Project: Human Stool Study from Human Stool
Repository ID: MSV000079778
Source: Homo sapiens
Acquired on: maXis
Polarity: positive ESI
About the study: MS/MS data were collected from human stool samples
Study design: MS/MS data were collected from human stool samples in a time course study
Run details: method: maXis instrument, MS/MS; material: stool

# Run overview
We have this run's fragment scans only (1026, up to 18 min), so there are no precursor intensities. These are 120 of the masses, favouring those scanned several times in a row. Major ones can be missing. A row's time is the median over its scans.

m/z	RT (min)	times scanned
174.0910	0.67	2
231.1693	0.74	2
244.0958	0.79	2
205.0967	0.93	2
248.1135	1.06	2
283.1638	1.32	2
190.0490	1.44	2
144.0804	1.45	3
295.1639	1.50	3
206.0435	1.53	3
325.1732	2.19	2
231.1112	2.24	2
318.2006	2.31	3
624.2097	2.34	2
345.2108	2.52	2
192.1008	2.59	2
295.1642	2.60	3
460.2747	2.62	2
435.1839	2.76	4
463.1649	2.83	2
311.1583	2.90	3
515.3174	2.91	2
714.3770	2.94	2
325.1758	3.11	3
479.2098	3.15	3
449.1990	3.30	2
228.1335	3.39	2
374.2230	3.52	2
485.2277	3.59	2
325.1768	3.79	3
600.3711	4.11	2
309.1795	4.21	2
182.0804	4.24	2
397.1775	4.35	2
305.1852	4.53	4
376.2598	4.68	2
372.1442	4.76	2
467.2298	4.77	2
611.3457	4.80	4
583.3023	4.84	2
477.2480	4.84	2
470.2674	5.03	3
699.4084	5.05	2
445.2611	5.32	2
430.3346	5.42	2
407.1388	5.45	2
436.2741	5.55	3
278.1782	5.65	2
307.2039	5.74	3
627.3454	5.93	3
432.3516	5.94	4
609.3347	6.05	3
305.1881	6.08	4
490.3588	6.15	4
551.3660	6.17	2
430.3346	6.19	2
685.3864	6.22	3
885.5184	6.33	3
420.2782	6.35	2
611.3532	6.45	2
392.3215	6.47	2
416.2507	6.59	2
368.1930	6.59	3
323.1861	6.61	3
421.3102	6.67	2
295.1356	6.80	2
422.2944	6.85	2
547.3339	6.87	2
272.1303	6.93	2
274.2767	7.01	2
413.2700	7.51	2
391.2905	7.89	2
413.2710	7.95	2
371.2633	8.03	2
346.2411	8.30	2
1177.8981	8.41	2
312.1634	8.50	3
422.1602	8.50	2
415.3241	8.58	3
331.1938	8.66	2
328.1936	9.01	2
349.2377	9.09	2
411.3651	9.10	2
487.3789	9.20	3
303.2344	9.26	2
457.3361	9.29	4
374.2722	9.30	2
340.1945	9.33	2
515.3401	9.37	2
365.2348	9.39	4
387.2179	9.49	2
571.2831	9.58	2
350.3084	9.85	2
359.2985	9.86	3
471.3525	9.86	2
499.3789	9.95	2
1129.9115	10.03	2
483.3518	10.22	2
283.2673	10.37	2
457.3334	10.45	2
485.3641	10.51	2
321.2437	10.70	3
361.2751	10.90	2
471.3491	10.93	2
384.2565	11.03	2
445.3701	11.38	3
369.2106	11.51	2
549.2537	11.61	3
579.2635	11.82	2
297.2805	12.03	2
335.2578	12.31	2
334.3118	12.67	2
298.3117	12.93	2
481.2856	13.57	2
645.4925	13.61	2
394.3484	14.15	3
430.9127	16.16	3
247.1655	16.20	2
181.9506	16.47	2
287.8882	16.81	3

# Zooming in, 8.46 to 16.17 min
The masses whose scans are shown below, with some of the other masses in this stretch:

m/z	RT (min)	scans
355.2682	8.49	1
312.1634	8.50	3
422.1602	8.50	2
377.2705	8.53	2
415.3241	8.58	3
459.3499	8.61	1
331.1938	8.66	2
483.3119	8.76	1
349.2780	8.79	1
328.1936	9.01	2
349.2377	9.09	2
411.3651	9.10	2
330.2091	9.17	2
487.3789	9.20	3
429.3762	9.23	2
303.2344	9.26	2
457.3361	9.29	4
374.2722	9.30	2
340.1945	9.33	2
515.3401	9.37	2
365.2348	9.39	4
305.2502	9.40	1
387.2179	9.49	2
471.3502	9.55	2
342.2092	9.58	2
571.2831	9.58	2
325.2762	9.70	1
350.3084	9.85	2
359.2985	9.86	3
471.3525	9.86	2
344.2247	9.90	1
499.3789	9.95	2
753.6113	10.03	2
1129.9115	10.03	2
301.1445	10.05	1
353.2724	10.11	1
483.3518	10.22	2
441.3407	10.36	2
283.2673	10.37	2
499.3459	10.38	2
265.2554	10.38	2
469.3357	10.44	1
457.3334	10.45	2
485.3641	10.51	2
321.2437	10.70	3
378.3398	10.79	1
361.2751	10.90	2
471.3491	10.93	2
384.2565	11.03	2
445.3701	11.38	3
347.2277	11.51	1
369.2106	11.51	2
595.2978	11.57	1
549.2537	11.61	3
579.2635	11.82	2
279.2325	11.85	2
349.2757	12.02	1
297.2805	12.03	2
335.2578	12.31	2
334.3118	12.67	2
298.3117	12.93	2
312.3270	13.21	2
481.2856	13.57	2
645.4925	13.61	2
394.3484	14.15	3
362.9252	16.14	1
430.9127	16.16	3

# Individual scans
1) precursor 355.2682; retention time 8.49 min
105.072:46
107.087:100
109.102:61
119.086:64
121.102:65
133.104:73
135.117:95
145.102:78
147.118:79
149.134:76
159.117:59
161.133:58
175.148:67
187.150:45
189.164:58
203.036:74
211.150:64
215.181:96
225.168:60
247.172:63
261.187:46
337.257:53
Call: Ion C24H35O2+, likely [M+H-2H2O]+ of C24H38O4; structure open. Confidence 0.77.
Assigned peaks: 107.087 C8H11+; 109.102 C8H13+; 119.086 C9H11+; 121.102 C9H13+; 135.117 C10H15+; 145.102 C11H13+; 147.118 C11H15+; 149.134 C11H17+; 159.117 C12H15+; 161.133 C12H17+; 175.148 C13H19+; 187.150 C14H19+; 189.164 C14H21+; 211.150 C16H19+; 215.181 C16H23+; 247.172 C16H23O2+; 261.187 C17H25O2+; 337.257 C24H33O+

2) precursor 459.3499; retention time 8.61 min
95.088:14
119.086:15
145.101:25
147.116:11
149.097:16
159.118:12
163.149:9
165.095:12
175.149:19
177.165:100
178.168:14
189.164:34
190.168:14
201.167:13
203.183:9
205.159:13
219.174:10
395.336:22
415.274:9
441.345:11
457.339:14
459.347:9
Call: Ion C29H47O4+, likely [M+H]+ of C29H46O4; structure open. Confidence 0.89.
Assigned peaks: 119.086 C9H11+; 145.101 C11H13+; 149.097 C10H13O+; 159.118 C12H15+; 163.149 C12H19+; 175.149 C13H19+; 177.165 C13H21+; 189.164 C14H21+; 205.159 C14H21O+; 219.174 C15H23O+; 459.347 C29H47O4+ precursor

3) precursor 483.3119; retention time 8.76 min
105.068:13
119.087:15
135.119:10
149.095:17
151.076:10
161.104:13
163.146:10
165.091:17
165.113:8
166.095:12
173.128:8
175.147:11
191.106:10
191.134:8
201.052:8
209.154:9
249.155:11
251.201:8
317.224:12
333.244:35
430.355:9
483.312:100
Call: Tentative composition C28H44NaO5+. Another ion of the same compound would help confirm this. Confidence 0.82.
Assigned peaks: 119.087 C9H11+; 135.119 C10H15+; 149.095 C8H14NaO+; 151.076 C9H11O2+; 165.091 C10H13O2+; 165.113 C7H17O4+; 191.106 C10H16NaO2+; 201.052 C10H10NaO3+; 209.154 C13H21O2+; 483.312 C28H44NaO5+ precursor

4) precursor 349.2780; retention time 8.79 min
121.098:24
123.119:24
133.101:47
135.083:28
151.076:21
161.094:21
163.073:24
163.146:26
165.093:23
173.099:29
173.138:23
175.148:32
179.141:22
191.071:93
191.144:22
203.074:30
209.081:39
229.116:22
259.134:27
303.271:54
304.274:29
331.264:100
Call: Tentative composition C22H37O3+.

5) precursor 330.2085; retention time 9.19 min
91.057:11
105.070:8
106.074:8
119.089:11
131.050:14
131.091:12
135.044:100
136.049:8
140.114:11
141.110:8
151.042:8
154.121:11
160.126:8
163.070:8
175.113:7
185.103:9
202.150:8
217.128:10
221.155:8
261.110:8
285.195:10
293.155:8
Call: Tentative composition C20H28NO3+. Confidence 0.80.
Assigned peaks: 105.070 C8H9+; 131.050 C9H7O+; 135.044 C8H7O2+; 175.113 C12H15O+; 221.155 C14H21O2+

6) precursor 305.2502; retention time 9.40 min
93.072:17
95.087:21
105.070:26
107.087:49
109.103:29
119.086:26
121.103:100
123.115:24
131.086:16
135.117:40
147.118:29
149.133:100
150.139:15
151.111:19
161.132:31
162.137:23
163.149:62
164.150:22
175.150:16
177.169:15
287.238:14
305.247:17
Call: The ion is C20H33O2+. Confidence 1.00.
Assigned peaks: 95.087 C7H11+; 105.070 C8H9+; 107.087 C8H11+; 109.103 C8H13+; 119.086 C9H11+; 121.103 C9H13+; 131.086 C10H11+; 135.117 C10H15+; 147.118 C11H15+; 149.133 C11H17+; 161.132 C12H17+; 163.149 C12H19+; 175.150 C13H19+; 287.238 C20H31O+; 305.247 C20H33O2+ precursor

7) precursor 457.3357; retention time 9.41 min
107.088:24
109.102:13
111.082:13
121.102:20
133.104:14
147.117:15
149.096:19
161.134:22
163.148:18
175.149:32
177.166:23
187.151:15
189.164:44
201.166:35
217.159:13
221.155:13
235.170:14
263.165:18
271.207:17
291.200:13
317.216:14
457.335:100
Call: The ion is C29H45O4+. Confidence 0.98.
Assigned peaks: 109.102 C8H13+; 111.082 C7H11O+; 121.102 C9H13+; 147.117 C11H15+; 149.096 C10H13O+; 161.134 C12H17+; 163.148 C12H19+; 175.149 C13H19+; 177.166 C13H21+; 189.164 C14H21+; 217.159 C15H21O+; 221.155 C14H21O2+; 235.170 C15H23O2+; 263.165 C16H23O3+; 271.207 C19H27O+; 457.335 C29H45O4+ precursor
Candidates for C29H44O4 [M+H]+, with the chance of each: 13% 30-Norhederagenin, C=C1CCC2(C(=O)O)CCC3(C)C(=CCC4C5(C)CCC(O)C(C)(CO)C5CCC43C)C2C1; 87% other

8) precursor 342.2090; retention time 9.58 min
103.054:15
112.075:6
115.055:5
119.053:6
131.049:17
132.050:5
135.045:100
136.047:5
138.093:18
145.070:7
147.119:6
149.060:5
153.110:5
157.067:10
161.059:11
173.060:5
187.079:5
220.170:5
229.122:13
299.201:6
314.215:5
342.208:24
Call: C21H27NO3, [M+H]+: Pipernonaline or an isomer (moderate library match). O=C(C=CCCCCC=Cc1ccc2c(c1)OCO2)N1CCCCC1.
Assigned peaks: 103.054 C8H7+; 112.075 C6H10NO+; 115.055 C9H7+; 131.049 C9H7O+; 135.045 C8H7O2+; 138.093 C8H12NO+; 149.060 C9H9O2+; 161.059 C10H9O2+; 173.060 C11H9O2+; 220.170 C14H22NO+; 229.122 C15H17O2+; 314.215 C20H28NO2+; 342.208 C21H28NO3+ precursor

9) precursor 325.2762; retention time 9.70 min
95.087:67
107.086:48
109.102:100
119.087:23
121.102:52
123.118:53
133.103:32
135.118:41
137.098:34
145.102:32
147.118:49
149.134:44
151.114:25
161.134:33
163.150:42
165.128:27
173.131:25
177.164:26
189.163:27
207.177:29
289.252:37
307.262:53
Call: The ion is C20H37O3+. Confidence 0.98.
Assigned peaks: 95.087 C7H11+; 107.086 C8H11+; 109.102 C8H13+; 119.087 C9H11+; 121.102 C9H13+; 123.118 C9H15+; 133.103 C10H13+; 135.118 C10H15+; 145.102 C11H13+; 147.118 C11H15+; 149.134 C11H17+; 161.134 C12H17+; 163.150 C12H19+; 165.128 C11H17O+; 177.164 C13H21+; 207.177 C14H23O+

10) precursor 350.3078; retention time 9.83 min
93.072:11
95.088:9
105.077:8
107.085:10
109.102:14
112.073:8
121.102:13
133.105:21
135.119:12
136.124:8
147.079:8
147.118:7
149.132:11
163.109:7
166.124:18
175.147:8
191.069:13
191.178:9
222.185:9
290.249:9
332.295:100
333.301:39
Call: The ion is C22H40NO2+. Confidence 0.98.
Assigned peaks: 109.102 C8H13+; 121.102 C9H13+; 147.118 C11H15+; 149.132 C11H17+; 166.124 C10H16NO+; 222.185 C14H24NO+; 290.249 C19H32NO+; 332.295 C22H38NO+

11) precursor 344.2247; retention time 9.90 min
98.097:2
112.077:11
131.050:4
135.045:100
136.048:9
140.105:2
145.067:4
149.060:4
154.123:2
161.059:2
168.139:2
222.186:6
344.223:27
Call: Formula C21H29NO3, ion [M+H]+. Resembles Piperolein B (O=C(CCCCCCC=Cc1ccc2c(c1)OCO2)N1CCCCC1) but not peak for peak; possibly an isomer.
Assigned peaks: 98.097 C6H12N+; 112.077 C6H10NO+; 131.050 C9H7O+; 135.045 C8H7O2+; 145.067 C10H9O+; 149.060 C9H9O2+; 154.123 C9H16NO+; 168.139 C10H18NO+; 222.186 C14H24NO+; 344.223 C21H30NO3+ precursor

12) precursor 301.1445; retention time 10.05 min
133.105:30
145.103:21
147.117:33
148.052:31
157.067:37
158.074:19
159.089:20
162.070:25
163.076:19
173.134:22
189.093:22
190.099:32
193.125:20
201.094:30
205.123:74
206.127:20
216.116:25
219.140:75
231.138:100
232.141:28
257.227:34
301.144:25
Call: Tentative composition C18H21O4+. May be an in-source fragment. Confidence 0.66.
Assigned peaks: 145.103 C11H13+; 147.117 C11H15+; 148.052 C9H8O2+•; 158.074 C11H10O+•; 162.070 C10H10O2+•; 163.076 C10H11O2+; 173.134 C13H17+; 189.093 C12H13O2+; 190.099 C12H14O2+•; 193.125 C12H17O2+; 205.123 C13H17O2+; 216.116 C14H16O2+•; 219.140 C14H19O2+; 231.138 C15H19O2+; 301.144 C18H21O4+ precursor

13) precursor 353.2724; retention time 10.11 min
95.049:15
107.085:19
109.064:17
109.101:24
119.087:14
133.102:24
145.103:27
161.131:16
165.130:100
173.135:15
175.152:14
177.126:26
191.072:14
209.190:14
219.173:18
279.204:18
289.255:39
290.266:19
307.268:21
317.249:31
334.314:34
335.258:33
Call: Tentative composition C21H37O4+. A better scan would help confirm this.

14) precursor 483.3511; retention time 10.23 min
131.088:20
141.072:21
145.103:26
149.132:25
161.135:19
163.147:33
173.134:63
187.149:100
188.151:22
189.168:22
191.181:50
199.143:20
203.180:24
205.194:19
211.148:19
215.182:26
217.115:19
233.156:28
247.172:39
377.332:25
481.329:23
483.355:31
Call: The ion is C31H47O4+. Confidence 0.96.
Assigned peaks: 145.103 C11H13+; 149.132 C11H17+; 173.134 C13H17+; 187.149 C14H19+; 191.181 C14H23+; 203.180 C15H23+; 211.148 C16H19+; 215.182 C16H23+; 233.156 C15H21O2+; 247.172 C16H23O2+; 483.355 C31H47O4+ precursor

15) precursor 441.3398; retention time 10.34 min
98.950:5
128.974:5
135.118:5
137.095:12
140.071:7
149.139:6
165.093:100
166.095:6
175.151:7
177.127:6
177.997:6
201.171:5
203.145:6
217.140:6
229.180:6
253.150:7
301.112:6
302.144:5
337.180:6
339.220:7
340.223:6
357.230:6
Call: The ion is C29H45O3+. Confidence 0.95.
Assigned peaks: 135.118 C10H15+; 165.093 C10H13O2+; 177.127 C12H17O+; 203.145 C14H19O+; 229.180 C13H25O3+

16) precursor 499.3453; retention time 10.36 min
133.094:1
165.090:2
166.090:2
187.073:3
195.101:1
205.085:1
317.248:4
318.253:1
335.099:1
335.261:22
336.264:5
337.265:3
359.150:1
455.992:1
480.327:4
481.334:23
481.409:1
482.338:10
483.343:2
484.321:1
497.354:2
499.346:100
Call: Ion C29H48NaO5+, likely [M+Na]+ of C29H48O5; structure open. Confidence 0.96.
Assigned peaks: 165.090 C8H14NaO2+; 187.073 C10H12NaO2+; 195.101 C9H16NaO3+; 205.085 C10H14NaO3+; 335.261 C21H35O3+; 481.334 C29H46NaO4+; 499.346 C29H48NaO5+ precursor
Candidates for C29H48O5 [M+Na]+, with the chance of each: 16% Cc1c(C)c2c(c(C)c1O)CCC(C)(CCCC(C)CCCC(C)(O)CCCC(C)C(=O)O)O2 (in silico); 11% CC1=C(C)C(=O)C(CCC(C)(O)CCCC(C)CCCC(C)CCCC(C)C(=O)O)=C(C)C1=O; 73% other

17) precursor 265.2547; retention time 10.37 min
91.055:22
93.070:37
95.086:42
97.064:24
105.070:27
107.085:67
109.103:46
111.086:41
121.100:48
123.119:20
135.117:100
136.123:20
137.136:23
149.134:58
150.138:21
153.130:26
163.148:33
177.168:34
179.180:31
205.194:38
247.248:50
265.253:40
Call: The ion is C18H33O+. Confidence 1.00.
Assigned peaks: 91.055 C7H7+; 93.070 C7H9+; 95.086 C7H11+; 97.064 C6H9O+; 105.070 C8H9+; 107.085 C8H11+; 109.103 C8H13+; 135.117 C10H15+; 149.134 C11H17+; 163.148 C12H19+; 179.180 C13H23+; 265.253 C18H33O+ precursor

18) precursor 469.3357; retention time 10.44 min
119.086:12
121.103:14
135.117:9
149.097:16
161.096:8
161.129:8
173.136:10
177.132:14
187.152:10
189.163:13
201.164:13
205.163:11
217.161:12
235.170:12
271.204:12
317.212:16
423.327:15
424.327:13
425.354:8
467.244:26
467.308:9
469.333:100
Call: The ion is C30H45O4+.

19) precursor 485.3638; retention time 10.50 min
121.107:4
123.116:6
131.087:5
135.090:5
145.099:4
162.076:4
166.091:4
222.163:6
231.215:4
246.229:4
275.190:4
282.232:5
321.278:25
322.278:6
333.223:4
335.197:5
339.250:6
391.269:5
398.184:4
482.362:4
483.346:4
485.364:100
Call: By mass alone: 131.087 C10H11+. No formula scored well. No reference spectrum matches.

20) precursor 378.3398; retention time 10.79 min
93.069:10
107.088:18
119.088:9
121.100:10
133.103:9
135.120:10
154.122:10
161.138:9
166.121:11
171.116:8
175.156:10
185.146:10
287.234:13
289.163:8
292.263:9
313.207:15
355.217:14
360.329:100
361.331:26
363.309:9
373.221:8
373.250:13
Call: The ion is C24H44NO2+.

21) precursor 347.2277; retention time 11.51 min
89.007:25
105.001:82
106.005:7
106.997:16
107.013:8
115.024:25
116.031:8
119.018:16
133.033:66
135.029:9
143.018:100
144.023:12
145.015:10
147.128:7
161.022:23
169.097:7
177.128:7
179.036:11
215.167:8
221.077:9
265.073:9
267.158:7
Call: Tentative composition C18H35O4S+. Confidence 0.76.
Assigned peaks: 89.007 C3H5OS+; 105.001 C3H5O2S+; 119.018 C4H7O2S+; 133.033 C5H9O2S+; 143.018 C6H7O2S+; 177.128 C12H17O+

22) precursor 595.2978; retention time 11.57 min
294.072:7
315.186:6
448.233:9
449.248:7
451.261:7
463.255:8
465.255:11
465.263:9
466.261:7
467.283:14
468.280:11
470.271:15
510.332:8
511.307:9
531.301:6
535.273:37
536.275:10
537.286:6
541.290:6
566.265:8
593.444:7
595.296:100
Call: Neutral losses: C2H4O2 to 535.273, C5H8O4 to 463.255. No formula scored well. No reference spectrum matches.

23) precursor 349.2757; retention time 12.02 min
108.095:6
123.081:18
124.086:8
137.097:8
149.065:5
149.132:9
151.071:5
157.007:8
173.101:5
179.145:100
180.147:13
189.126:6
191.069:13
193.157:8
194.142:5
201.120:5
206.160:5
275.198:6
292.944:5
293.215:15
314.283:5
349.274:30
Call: The ion is C22H37O3+. Confidence 0.90.
Assigned peaks: 123.081 C8H11O+; 137.097 C9H13O+; 149.132 C11H17+; 179.145 C12H19O+; 293.215 C18H29O3+; 349.274 C22H37O3+ precursor
Candidates, with the chance of each: 10% CCCC=Cc1oc(CCCCCCCCCCC(=O)O)c(C)c1C as [M+H]+; 9% 12,15-Epoxy-13,14-dimethyleicosa-10,12,14-trienoic acid, CCCCCc1oc(C=CCCCCCCCCC(=O)O)c(C)c1C as [M+H]+; 4% Amphidinin A, C=C(C)CC=CC1OC(C)(CC(=C)C(C)CC(O)CC(O)CO)CC1C as [M+H-H2O]+; 77% other

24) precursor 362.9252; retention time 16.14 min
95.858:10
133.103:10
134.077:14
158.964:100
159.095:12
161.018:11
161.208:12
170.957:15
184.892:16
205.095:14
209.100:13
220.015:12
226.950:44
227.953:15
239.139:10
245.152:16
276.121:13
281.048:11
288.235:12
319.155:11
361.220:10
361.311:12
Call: By mass alone: 133.103 C10H13+. No formula scored well. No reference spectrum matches.

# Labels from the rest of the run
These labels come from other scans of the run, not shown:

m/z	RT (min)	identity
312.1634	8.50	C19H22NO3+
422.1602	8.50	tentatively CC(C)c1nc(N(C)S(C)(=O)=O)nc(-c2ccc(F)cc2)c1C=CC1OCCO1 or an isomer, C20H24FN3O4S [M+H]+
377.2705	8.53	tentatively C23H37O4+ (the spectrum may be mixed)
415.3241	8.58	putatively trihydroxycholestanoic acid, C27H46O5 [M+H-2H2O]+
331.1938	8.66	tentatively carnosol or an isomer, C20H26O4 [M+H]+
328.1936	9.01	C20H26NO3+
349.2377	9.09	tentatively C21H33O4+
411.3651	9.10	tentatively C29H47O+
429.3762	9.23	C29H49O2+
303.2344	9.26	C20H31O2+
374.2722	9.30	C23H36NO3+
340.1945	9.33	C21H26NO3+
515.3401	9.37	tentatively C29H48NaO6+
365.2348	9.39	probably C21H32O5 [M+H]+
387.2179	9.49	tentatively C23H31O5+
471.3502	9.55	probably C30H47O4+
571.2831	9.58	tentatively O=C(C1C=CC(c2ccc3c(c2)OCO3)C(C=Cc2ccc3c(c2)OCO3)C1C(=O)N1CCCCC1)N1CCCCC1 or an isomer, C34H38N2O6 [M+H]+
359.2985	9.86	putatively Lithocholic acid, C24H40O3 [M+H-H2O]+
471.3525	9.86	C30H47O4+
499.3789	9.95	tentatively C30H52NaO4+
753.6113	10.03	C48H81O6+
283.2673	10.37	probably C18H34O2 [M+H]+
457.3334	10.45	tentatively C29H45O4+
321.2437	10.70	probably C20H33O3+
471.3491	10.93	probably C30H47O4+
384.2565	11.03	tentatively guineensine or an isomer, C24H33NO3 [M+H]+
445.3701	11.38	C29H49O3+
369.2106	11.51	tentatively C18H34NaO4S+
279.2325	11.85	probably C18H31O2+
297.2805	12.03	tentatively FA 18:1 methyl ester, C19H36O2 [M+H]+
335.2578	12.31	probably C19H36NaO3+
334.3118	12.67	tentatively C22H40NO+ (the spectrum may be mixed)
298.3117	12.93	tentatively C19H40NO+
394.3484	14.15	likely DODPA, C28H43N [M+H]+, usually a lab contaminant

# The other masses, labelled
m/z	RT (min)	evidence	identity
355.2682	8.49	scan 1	probably C24H38O4 [M+H-2H2O]+
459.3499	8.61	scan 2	probably C29H46O4 [M+H]+
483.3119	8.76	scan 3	tentatively C28H44NaO5+
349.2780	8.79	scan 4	tentatively C22H37O3+
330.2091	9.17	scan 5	tentatively C20H28NO3+
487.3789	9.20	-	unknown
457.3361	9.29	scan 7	C29H45O4+
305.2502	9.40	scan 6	C20H33O2+
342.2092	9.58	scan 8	tentatively Pipernonaline or an isomer, C21H27NO3 [M+H]+
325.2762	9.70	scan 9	C20H37O3+
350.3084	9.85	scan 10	C22H40NO2+
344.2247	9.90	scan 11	tentatively Piperolein B or an isomer, C21H29NO3 [M+H]+
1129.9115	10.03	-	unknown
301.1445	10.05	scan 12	tentatively C18H21O4+
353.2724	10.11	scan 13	tentatively C21H37O4+
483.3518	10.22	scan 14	C31H47O4+
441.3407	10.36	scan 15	C29H45O3+
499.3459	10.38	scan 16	probably C29H48O5 [M+Na]+
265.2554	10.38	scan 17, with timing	probably [M+H-H2O]+ of the molecule that gives 283.2673 (C18H34O2)
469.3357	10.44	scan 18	probably C30H45O4+
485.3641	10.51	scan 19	unknown
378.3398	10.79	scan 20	probably C24H44NO2+
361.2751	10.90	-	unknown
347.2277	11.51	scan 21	tentatively C18H35O4S+
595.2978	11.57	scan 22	unknown
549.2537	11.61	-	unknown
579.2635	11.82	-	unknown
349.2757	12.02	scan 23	C22H37O3+
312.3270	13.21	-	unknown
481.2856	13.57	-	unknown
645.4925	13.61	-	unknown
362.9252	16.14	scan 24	unknown
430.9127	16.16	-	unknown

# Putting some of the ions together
- At 10.37 min, 2 masses probably come from one molecule, C18H34O2: 283.2673 [M+H]+ and 265.2554 [M+H-H2O]+.